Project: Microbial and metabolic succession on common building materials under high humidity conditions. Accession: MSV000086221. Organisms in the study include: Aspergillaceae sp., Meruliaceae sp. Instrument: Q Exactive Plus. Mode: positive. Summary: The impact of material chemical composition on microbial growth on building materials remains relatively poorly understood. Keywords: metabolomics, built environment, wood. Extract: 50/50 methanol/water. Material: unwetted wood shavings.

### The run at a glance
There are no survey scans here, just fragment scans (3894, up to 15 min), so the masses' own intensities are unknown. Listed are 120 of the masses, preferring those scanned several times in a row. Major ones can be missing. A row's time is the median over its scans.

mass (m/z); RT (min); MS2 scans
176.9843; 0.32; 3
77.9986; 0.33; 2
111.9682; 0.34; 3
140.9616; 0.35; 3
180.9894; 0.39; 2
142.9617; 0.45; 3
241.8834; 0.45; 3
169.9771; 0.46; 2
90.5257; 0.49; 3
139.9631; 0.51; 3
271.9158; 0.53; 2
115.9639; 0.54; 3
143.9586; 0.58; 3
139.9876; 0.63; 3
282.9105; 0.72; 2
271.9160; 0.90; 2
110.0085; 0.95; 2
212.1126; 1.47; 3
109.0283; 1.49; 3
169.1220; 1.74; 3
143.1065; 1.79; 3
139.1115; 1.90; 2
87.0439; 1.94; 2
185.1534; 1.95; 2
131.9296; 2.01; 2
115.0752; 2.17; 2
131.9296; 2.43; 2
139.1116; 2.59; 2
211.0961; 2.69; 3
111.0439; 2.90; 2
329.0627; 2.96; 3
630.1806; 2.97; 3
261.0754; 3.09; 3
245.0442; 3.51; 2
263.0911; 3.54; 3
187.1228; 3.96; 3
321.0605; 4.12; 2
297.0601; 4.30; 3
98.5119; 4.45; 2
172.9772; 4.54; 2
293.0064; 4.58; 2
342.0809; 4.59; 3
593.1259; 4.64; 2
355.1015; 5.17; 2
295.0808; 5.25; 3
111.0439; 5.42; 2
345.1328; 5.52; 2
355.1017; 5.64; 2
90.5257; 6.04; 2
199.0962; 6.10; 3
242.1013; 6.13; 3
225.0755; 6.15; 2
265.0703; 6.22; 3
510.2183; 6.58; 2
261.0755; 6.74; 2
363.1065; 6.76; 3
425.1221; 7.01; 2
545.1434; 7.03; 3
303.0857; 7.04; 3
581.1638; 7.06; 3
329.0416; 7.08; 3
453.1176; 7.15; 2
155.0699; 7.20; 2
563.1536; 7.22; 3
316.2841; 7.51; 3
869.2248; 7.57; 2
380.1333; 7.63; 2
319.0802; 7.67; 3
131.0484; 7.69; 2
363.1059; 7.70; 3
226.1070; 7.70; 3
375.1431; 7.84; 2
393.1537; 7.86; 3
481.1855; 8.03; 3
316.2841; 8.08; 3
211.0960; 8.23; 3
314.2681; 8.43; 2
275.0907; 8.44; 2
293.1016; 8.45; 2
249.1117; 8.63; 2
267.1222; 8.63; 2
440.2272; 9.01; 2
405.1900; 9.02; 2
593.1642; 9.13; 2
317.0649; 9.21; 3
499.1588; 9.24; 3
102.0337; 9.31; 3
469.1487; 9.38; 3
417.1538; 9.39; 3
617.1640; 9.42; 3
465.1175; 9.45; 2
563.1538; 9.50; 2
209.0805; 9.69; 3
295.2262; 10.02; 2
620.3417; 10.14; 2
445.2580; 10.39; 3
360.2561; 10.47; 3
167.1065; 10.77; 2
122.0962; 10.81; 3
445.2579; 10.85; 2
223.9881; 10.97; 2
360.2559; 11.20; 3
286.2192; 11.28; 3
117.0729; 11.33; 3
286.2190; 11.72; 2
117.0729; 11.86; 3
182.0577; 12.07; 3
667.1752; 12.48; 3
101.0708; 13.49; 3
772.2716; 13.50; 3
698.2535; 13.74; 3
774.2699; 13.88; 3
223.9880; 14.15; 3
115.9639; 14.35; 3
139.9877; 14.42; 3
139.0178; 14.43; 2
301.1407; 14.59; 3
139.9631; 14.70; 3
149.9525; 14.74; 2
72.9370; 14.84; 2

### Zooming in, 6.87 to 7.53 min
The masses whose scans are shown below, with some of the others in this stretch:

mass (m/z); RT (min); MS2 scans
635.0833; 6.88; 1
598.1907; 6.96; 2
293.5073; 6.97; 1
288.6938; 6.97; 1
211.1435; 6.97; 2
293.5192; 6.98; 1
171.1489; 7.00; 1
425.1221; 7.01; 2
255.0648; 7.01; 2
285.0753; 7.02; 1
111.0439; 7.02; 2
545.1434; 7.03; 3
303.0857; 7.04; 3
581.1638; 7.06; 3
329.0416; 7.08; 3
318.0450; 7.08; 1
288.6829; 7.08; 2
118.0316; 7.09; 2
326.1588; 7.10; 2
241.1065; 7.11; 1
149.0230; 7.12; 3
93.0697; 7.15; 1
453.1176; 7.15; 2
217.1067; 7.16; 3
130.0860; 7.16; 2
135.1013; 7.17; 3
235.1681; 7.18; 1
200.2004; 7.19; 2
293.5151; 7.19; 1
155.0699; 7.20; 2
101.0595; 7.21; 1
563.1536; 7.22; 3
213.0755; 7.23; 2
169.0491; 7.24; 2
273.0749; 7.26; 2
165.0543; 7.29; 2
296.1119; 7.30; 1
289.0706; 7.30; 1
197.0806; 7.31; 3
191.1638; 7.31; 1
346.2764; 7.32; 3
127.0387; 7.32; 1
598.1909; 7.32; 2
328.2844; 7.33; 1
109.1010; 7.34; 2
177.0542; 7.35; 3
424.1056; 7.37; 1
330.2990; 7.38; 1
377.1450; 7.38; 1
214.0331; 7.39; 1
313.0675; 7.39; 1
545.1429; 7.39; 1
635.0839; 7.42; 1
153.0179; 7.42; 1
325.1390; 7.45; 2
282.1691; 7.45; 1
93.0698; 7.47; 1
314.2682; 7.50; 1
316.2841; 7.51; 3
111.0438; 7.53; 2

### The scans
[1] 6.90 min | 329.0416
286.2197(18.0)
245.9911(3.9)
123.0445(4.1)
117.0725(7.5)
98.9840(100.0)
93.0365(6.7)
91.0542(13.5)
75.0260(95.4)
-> Ion formula probably C15H14KO6+. This ion alone may not settle the call.
Peak assignments: 123.0445 C7H7O2+; 98.9840 C2H4KO2+; 91.0542 C7H7+

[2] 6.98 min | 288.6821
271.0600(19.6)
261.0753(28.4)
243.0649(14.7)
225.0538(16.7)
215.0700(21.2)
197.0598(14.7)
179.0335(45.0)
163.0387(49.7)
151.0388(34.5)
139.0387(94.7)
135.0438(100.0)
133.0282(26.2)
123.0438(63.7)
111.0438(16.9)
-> Formula: undetermined. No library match.

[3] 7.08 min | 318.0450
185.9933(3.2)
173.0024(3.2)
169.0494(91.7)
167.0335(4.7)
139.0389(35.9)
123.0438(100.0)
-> Formula: undetermined. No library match.

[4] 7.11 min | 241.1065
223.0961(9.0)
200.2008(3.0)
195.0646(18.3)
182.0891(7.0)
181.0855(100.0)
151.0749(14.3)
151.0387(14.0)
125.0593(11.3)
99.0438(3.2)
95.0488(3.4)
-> Likely formula C12H16O5 ([M+H]+, ion C12H17O5+).
Peak assignments: 223.0961 C12H15O4+; 195.0646 C10H11O4+; 181.0855 C10H13O3+; 151.0749 C9H11O2+; 151.0387 C8H7O3+; 125.0593 C7H9O2+
Structure candidates for C12H16O5 [M+H]+, most likely first: ethyl 3-hydroxy-3-(4-hydroxy-3-methoxyphenyl)propanoate, CCOC(=O)CC(O)c1ccc(O)c(OC)c1 26%; not listed 74%

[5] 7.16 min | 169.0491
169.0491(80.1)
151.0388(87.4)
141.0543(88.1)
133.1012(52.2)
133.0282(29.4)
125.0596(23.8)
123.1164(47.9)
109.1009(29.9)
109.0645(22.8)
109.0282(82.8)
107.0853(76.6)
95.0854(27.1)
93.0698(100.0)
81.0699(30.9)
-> Likely formula C8H8O4 ([M+H]+, ion C8H9O4+).
Peak assignments: 169.0491 precursor; 151.0388 C8H7O3+; 141.0543 C7H9O3+; 133.0282 C8H5O2+; 125.0596 C7H9O2+; 109.0282 C6H5O2+; 81.0699 C6H9+
Structure candidates for C8H8O4 [M+H]+, most likely first: 2,6-Dimethoxyquinone, COC1=CC(=O)C=C(OC)C1=O 16%; 2,5-Dimethoxy-1,4-benzoquinone, COC1=CC(=O)C(OC)=CC1=O 10%; 4,5-dimethoxycyclohexa-3,5-diene-1,2-dione, COC1=CC(=O)C(=O)C=C1OC 4%; 3,5-dimethoxycyclohexa-3,5-diene-1,2-dione, COC1=CC(=O)C(=O)C(OC)=C1 4%; not listed 66%

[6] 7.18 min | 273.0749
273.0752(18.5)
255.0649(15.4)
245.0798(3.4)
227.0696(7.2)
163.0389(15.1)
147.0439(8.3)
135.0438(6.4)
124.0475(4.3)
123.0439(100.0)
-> The ion is C15H13O5+.
Peak assignments: 273.0752 precursor; 255.0649 C15H11O4+; 227.0696 C14H11O3+; 163.0389 C9H7O3+; 147.0439 C9H7O2+; 135.0438 C8H7O2+; 123.0439 C7H7O2+

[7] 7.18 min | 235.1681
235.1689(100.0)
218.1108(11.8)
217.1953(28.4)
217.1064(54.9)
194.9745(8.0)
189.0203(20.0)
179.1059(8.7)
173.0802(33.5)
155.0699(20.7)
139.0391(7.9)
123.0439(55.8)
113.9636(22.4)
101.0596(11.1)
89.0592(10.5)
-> Ion formula probably C15H23O2+.

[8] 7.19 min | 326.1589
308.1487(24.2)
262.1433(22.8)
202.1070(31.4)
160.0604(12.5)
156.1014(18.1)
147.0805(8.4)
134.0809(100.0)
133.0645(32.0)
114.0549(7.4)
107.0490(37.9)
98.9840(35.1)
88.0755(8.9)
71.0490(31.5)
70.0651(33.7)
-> Likely formula C16H23NO6 ([M+H]+, ion C16H24NO6+).
Peak assignments: 308.1487 C16H22NO5+; 262.1433 C15H20NO3+; 202.1070 C9H16NO4+; 160.0604 C6H10NO4+; 156.1014 C8H14NO2+; 147.0805 C10H11O+; 134.0809 C5H12NO3+; 133.0645 C9H9O+; 114.0549 C5H8NO2+; 107.0490 C7H7O+; 88.0755 C4H10NO+; 71.0490 C4H7O+; 70.0651 C4H8N+

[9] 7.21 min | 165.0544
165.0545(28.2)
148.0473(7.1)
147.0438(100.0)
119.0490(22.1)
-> The ion is C9H9O3+. Class: Cinnamic acids and derivatives.
Peak assignments: 165.0545 precursor; 147.0438 C9H7O2+; 119.0490 C8H7O+

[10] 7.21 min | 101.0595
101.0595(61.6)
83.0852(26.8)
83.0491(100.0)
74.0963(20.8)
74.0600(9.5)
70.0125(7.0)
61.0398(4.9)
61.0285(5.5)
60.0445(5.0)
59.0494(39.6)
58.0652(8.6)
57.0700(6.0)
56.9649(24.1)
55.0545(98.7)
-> The ion is C5H9O2+. May be an in-source fragment.
Peak assignments: 101.0595 precursor; 83.0491 C5H7O+; 61.0285 C2H5O2+; 59.0494 C3H7O+; 57.0700 C4H9+; 55.0545 C4H7+

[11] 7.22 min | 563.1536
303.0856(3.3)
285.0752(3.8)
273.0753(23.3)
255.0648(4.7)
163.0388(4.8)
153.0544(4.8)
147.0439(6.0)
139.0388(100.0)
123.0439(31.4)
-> The ion is C30H27O11+. Class: Flavonoids.
Peak assignments: 273.0753 C15H13O5+; 255.0648 C15H11O4+; 163.0388 C9H7O3+; 153.0544 C8H9O3+; 147.0439 C9H7O2+; 139.0388 C7H7O3+; 123.0439 C7H7O2+

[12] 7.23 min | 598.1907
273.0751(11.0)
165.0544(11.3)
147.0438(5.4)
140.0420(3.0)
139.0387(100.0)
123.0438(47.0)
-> Likely formula C30H28O12 ([M+NH4]+, ion C30H32NO12+). Class: Flavonoids.
Peak assignments: 273.0751 C15H13O5+; 165.0544 C9H9O3+; 147.0438 C9H7O2+; 139.0387 C7H7O3+; 123.0438 C7H7O2+
Structure candidates for C30H28O12 [M+NH4]+, most likely first: Gambiriin A1, Oc1cc(O)c(CC(O)C(c2ccc(O)c(O)c2)c2c(O)cc(O)c3c2OC(c2ccc(O)c(O)c2)C(O)C3)c(O)c1 22%; Gambiriin A3, Oc1cc(O)c(CC(O)C(c2ccc(O)c(O)c2)c2c(O)cc3c(c2O)CC(O)C(c2ccc(O)c(O)c2)O3)c(O)c1 9%; not listed 69%

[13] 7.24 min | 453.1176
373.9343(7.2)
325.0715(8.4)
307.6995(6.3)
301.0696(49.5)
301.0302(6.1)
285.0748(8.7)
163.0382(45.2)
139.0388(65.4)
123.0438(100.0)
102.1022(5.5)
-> The ion is C24H21O9+. Class: Flavonoids.
Peak assignments: 325.0715 C18H13O6+; 301.0696 C16H13O6+; 285.0748 C16H13O5+; 163.0382 C9H7O3+; 139.0388 C7H7O3+; 123.0438 C7H7O2+

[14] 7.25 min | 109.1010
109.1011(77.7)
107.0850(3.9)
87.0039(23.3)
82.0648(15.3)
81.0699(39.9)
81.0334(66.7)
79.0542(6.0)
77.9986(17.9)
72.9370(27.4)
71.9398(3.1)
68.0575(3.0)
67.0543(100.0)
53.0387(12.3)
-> The ion is C8H13+. May be an in-source fragment.
Peak assignments: 109.1011 precursor; 81.0699 C6H9+; 79.0542 C6H7+; 67.0543 C5H7+; 53.0387 C4H5+

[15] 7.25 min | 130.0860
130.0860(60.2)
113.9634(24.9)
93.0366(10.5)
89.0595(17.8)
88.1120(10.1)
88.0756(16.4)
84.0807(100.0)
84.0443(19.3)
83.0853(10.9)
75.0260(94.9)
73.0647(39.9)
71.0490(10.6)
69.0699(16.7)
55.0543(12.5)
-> Likely formula C6H11NO2 ([M+H]+, ion C6H12NO2+).
Peak assignments: 130.0860 precursor; 89.0595 C4H9O2+; 88.0756 C4H10NO+; 84.0807 C5H10N+; 84.0443 C4H6NO+; 73.0647 C4H9O+; 71.0490 C4H7O+; 69.0699 C5H9+; 55.0543 C4H7+

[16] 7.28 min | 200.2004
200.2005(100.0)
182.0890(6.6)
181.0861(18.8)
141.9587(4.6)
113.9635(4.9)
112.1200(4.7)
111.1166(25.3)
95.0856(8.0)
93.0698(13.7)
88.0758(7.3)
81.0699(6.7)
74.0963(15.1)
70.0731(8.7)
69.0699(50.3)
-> Ion formula probably C12H26NO+.
Peak assignments: 200.2005 precursor; 111.1166 C8H15+; 95.0856 C7H11+; 93.0698 C7H9+; 88.0758 C4H10NO+; 81.0699 C6H9+; 74.0963 C4H12N+; 69.0699 C5H9+

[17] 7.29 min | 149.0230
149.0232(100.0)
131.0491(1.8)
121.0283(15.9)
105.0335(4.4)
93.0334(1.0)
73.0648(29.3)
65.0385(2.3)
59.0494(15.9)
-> The ion is C8H5O3+. May be an in-source fragment.

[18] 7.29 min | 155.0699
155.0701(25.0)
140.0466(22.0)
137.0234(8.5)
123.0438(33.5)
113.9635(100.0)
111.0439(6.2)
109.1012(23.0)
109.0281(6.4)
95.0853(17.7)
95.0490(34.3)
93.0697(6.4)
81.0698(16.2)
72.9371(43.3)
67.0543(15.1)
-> The ion is C8H11O3+. May be an in-source fragment.

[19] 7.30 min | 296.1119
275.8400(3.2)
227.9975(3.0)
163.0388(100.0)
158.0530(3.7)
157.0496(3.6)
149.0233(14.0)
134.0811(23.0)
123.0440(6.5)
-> Ion formula probably C14H18NO6+.
Peak assignments: 163.0388 C9H7O3+; 149.0233 C8H5O3+; 134.0811 C5H12NO3+; 123.0440 C7H7O2+

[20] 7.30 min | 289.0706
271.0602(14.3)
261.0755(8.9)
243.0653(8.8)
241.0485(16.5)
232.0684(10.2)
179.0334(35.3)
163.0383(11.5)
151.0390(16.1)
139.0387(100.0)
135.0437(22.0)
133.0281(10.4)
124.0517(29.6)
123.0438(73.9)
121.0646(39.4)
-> Likely formula C15H12O6 ([M+H]+, ion C15H13O6+).
Peak assignments: 271.0602 C15H11O5+; 261.0755 C14H13O5+; 243.0653 C14H11O4+; 241.0485 C14H9O4+; 179.0334 C9H7O4+; 163.0383 C9H7O3+; 151.0390 C8H7O3+; 139.0387 C7H7O3+; 135.0437 C8H7O2+; 133.0281 C8H5O2+; 124.0517 C7H8O2+•; 123.0438 C7H7O2+; 121.0646 C8H9O+

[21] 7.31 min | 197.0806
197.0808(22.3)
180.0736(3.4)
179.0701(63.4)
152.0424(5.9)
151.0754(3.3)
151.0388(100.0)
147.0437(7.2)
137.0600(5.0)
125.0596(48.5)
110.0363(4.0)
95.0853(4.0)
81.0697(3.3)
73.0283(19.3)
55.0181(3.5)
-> [M+H]+ of C10H12O4; best candidate, uncertain: beta-Hydroxypropiovanillone, COc1cc(C(=O)CCO)ccc1O. Class: Organooxygen compounds.
Peak assignments: 197.0808 precursor; 179.0701 C10H11O3+; 151.0388 C8H7O3+; 147.0437 C9H7O2+; 137.0600 C8H9O2+; 125.0596 C7H9O2+; 95.0853 C7H11+; 73.0283 C3H5O2+
Structure candidates for C10H12O4 [M+H]+, most likely first: beta-Hydroxypropiovanillone, COc1cc(C(=O)CCO)ccc1O 56%; 3-hydroxy-1-(3-hydroxy-4-methoxyphenyl)propan-1-one, COc1ccc(C(=O)CCO)cc1O 3%; not listed 41%

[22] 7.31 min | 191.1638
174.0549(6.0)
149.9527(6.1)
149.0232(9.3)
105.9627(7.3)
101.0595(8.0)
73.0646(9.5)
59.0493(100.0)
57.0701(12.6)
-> Likely formula C10H22O3 ([M+H]+, ion C10H23O3+). Class: Organooxygen compounds.
Peak assignments: 101.0595 C5H9O2+; 73.0646 C4H9O+; 59.0493 C3H7O+; 57.0701 C4H9+
Structure candidates for C10H22O3 [M+H]+, most likely first: 1-(1-butoxypropan-2-yloxy)propan-2-ol, CCCCOCC(C)OCC(C)O 17%; 3-(3-butoxypropoxy)propan-1-ol, CCCCOCCCOCCCO (in silico) 3%; not listed 80%

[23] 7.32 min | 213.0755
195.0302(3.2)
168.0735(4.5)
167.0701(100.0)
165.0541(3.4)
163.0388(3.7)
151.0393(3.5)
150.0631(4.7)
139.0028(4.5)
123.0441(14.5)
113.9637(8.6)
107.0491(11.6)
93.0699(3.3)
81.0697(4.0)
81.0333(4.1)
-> Likely formula C10H12O5 ([M+H]+, ion C10H13O5+).
Peak assignments: 167.0701 C9H11O3+; 123.0441 C7H7O2+; 107.0491 C7H7O+; 81.0697 C6H9+; 81.0333 C5H5O+
Structure candidates for C10H12O5 [M+H]+, most likely first: Danielone, COc1cc(C(=O)CO)cc(OC)c1O 15%; COc1cc(CC(=O)O)cc(OC)c1O 4%; not listed 81%

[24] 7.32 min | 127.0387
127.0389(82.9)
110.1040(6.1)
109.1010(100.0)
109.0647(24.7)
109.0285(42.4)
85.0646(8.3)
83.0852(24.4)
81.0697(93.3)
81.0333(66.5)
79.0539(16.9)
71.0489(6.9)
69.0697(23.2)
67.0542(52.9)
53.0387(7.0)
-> Ion formula probably C6H7O3+.

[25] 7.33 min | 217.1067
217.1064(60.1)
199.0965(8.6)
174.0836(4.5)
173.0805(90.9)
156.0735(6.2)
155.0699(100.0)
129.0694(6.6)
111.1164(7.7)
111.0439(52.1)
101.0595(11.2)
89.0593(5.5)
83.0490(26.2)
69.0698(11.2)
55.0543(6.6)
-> [M+H]+ of C10H16O5; best candidate, uncertain: Lactone G (AA-DEG), O=C1CCCCC(=O)OCCOCCO1.
Peak assignments: 217.1064 precursor; 199.0965 C10H15O4+; 173.0805 C8H13O4+; 155.0699 C8H11O3+; 111.1164 C8H15+; 111.0439 C6H7O2+; 101.0595 C5H9O2+; 89.0593 C4H9O2+; 83.0490 C5H7O+; 69.0698 C5H9+; 55.0543 C4H7+
Structure candidates for C10H16O5 [M+H]+, most likely first: Lactone G (AA-DEG), O=C1CCCCC(=O)OCCOCCO1 61%; not listed 39%

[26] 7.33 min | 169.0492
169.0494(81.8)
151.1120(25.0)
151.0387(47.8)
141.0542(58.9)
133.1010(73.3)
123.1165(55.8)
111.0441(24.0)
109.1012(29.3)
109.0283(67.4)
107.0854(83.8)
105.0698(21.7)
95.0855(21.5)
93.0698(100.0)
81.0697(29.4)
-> Likely formula C8H8O4 ([M+H]+, ion C8H9O4+).
Peak assignments: 169.0494 precursor; 151.0387 C8H7O3+; 141.0542 C7H9O3+; 111.0441 C6H7O2+; 109.0283 C6H5O2+; 81.0697 C6H9+

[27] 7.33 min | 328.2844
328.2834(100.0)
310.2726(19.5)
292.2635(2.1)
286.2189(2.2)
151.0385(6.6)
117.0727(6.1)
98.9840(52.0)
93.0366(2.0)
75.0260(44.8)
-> Ion formula probably C19H38NO3+.

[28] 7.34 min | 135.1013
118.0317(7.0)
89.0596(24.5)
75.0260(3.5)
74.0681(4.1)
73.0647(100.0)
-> [M+H]+ of C6H14O3, probably 2-(2-Ethoxyethoxy)ethanol, CCOCCOCCO. Class: Organooxygen compounds.
Peak assignments: 89.0596 C4H9O2+; 73.0647 C4H9O+
Structure candidates for C6H14O3 [M+H]+, most likely first: 2-(2-Ethoxyethoxy)ethanol, CCOCCOCCO 80%; not listed 20%

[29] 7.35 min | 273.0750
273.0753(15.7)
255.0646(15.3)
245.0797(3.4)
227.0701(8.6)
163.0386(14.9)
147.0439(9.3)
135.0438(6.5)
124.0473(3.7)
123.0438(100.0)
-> The ion is C15H13O5+.
Peak assignments: 273.0753 precursor; 255.0646 C15H11O4+; 227.0701 C14H11O3+; 163.0386 C9H7O3+; 147.0439 C9H7O2+; 135.0438 C8H7O2+; 123.0438 C7H7O2+

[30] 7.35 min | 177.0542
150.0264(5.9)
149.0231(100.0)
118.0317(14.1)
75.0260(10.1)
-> [M+H-H2O]+ of C10H10O4; probably Monoethyl phthalate, CCOC(=O)c1ccccc1C(=O)O or a near isomer.
Peak assignments: 149.0231 C8H5O3+
Structure candidates for C10H10O4 [M+H-H2O]+, most likely first: Monoethyl phthalate, CCOC(=O)c1ccccc1C(=O)O 19%; not listed 81%

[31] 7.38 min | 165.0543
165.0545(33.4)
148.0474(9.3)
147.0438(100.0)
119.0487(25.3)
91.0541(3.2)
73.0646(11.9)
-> The ion is C9H9O3+. Class: Cinnamic acids and derivatives.
Peak assignments: 165.0545 precursor; 147.0438 C9H7O2+; 119.0487 C8H7O+

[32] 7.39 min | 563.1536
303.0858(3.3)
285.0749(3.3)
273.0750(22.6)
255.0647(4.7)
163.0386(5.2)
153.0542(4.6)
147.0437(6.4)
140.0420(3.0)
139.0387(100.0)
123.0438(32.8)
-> The ion is C30H27O11+. Class: Flavonoids.
Peak assignments: 273.0750 C15H13O5+; 255.0647 C15H11O4+; 163.0386 C9H7O3+; 153.0542 C8H9O3+; 147.0437 C9H7O2+; 139.0387 C7H7O3+; 123.0438 C7H7O2+

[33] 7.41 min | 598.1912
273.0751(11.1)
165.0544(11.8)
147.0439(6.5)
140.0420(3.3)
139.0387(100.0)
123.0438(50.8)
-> Likely formula C30H28O12 ([M+NH4]+, ion C30H32NO12+). Class: Flavonoids.
Peak assignments: 273.0751 C15H13O5+; 165.0544 C9H9O3+; 147.0439 C9H7O2+; 139.0387 C7H7O3+; 123.0438 C7H7O2+
Structure candidates for C30H28O12 [M+NH4]+, most likely first: Gambiriin A1, Oc1cc(O)c(CC(O)C(c2ccc(O)c(O)c2)c2c(O)cc(O)c3c2OC(c2ccc(O)c(O)c2)C(O)C3)c(O)c1 22%; Gambiriin A3, Oc1cc(O)c(CC(O)C(c2ccc(O)c(O)c2)c2c(O)cc3c(c2O)CC(O)C(c2ccc(O)c(O)c2)O3)c(O)c1 9%; not listed 69%

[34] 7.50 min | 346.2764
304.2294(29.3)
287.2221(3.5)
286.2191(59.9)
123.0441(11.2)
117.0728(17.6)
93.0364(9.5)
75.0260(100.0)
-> C19H40NO2S+ fits the precursor's mass; [M+H]+ of C19H39NO2S. Structure not assigned.
Peak assignments: 304.2294 C16H34NO2S+; 286.2191 C16H32NOS+; 117.0728 C6H13S+; 93.0364 C3H9OS+; 75.0260 C3H7S+

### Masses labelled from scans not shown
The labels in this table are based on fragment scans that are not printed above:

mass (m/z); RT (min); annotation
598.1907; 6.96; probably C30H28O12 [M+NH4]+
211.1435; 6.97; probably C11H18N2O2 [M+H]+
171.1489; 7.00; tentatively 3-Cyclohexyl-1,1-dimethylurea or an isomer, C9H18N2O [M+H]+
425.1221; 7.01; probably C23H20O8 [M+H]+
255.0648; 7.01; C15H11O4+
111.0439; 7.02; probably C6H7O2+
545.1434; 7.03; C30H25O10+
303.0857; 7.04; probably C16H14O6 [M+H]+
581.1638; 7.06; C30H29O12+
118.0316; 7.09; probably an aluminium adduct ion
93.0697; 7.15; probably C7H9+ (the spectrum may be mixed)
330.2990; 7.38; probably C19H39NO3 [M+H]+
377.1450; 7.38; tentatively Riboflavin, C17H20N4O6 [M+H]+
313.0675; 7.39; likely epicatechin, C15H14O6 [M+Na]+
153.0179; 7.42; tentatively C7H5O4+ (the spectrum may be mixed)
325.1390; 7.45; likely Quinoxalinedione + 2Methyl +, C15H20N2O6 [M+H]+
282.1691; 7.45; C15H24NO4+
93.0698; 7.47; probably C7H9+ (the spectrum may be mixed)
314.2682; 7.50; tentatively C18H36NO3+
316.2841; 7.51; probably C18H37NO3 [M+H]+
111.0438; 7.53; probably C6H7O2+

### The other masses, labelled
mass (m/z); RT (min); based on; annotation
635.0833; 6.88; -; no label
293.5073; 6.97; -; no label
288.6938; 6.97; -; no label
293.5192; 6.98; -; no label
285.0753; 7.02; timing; probably [M+H-H2O]+ of the molecule that gives 303.0857 (C16H14O6)
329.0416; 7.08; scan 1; tentatively C15H14KO6+
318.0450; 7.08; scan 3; no label
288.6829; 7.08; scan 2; no label
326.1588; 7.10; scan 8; probably C16H23NO6 [M+H]+
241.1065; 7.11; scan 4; probably C12H16O5 [M+H]+
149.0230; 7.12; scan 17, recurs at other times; probably C8H5O3+ (perhaps background, or a peak's tail)
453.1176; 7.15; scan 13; C24H21O9+
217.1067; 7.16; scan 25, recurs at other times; tentatively Lactone G (AA-DEG), C10H16O5 [M+H]+, usually a lab contaminant (perhaps background, or a peak's tail)
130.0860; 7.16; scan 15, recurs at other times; probably C6H11NO2 [M+H]+ (perhaps background, or a peak's tail)
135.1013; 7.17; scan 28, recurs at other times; likely 2-(2-Ethoxyethoxy)ethanol, C6H14O3 [M+H]+, usually a lab contaminant (perhaps background, or a peak's tail)
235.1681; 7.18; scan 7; tentatively C15H23O2+
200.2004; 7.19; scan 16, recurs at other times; tentatively C12H26NO+ (perhaps background, or a peak's tail)
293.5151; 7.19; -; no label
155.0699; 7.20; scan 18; probably C8H11O3+
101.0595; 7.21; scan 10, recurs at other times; C5H9O2+ (perhaps background, or a peak's tail)
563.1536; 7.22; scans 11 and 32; C30H27O11+
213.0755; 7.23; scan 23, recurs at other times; probably C10H12O5 [M+H]+ (perhaps background, or a peak's tail)
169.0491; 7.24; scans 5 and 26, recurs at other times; probably C8H8O4 [M+H]+ (perhaps background, or a peak's tail)
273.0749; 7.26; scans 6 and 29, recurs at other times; C15H13O5+ (perhaps background, or a peak's tail)
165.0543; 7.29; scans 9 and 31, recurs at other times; C9H9O3+ (perhaps background, or a peak's tail)
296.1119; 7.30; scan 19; tentatively C14H18NO6+
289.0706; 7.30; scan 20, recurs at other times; probably C15H12O6 [M+H]+ (perhaps background, or a peak's tail)
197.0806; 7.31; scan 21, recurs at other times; tentatively beta-Hydroxypropiovanillone, C10H12O4 [M+H]+ (perhaps background, or a peak's tail)
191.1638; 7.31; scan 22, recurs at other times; probably C10H22O3 [M+H]+ (perhaps background, or a peak's tail)
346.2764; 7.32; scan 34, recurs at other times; probably C19H39NO2S [M+H]+ (perhaps background, or a peak's tail)
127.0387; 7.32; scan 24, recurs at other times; tentatively C6H7O3+ (perhaps background, or a peak's tail)
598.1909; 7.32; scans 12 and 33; probably C30H28O12 [M+NH4]+
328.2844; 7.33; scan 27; tentatively C19H38NO3+
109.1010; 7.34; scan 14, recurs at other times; C8H13+ (perhaps background, or a peak's tail)
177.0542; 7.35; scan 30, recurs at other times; likely Monoethyl phthalate or an isomer, C10H10O4 [M+H-H2O]+, usually a lab contaminant (perhaps background, or a peak's tail)
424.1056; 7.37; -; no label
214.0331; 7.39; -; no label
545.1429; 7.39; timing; probably [M+H-2H2O]+ of the molecule that gives 598.1909 (C30H28O12)
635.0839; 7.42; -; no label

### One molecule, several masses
- At 7.04 min, 2 masses probably come from one molecule, C16H14O6: 303.0857 [M+H]+ and 285.0753 [M+H-H2O]+.
- At 7.32 min, 2 masses probably come from one molecule, C30H28O12: 598.1909 [M+NH4]+ and 545.1429 [M+H-2H2O]+.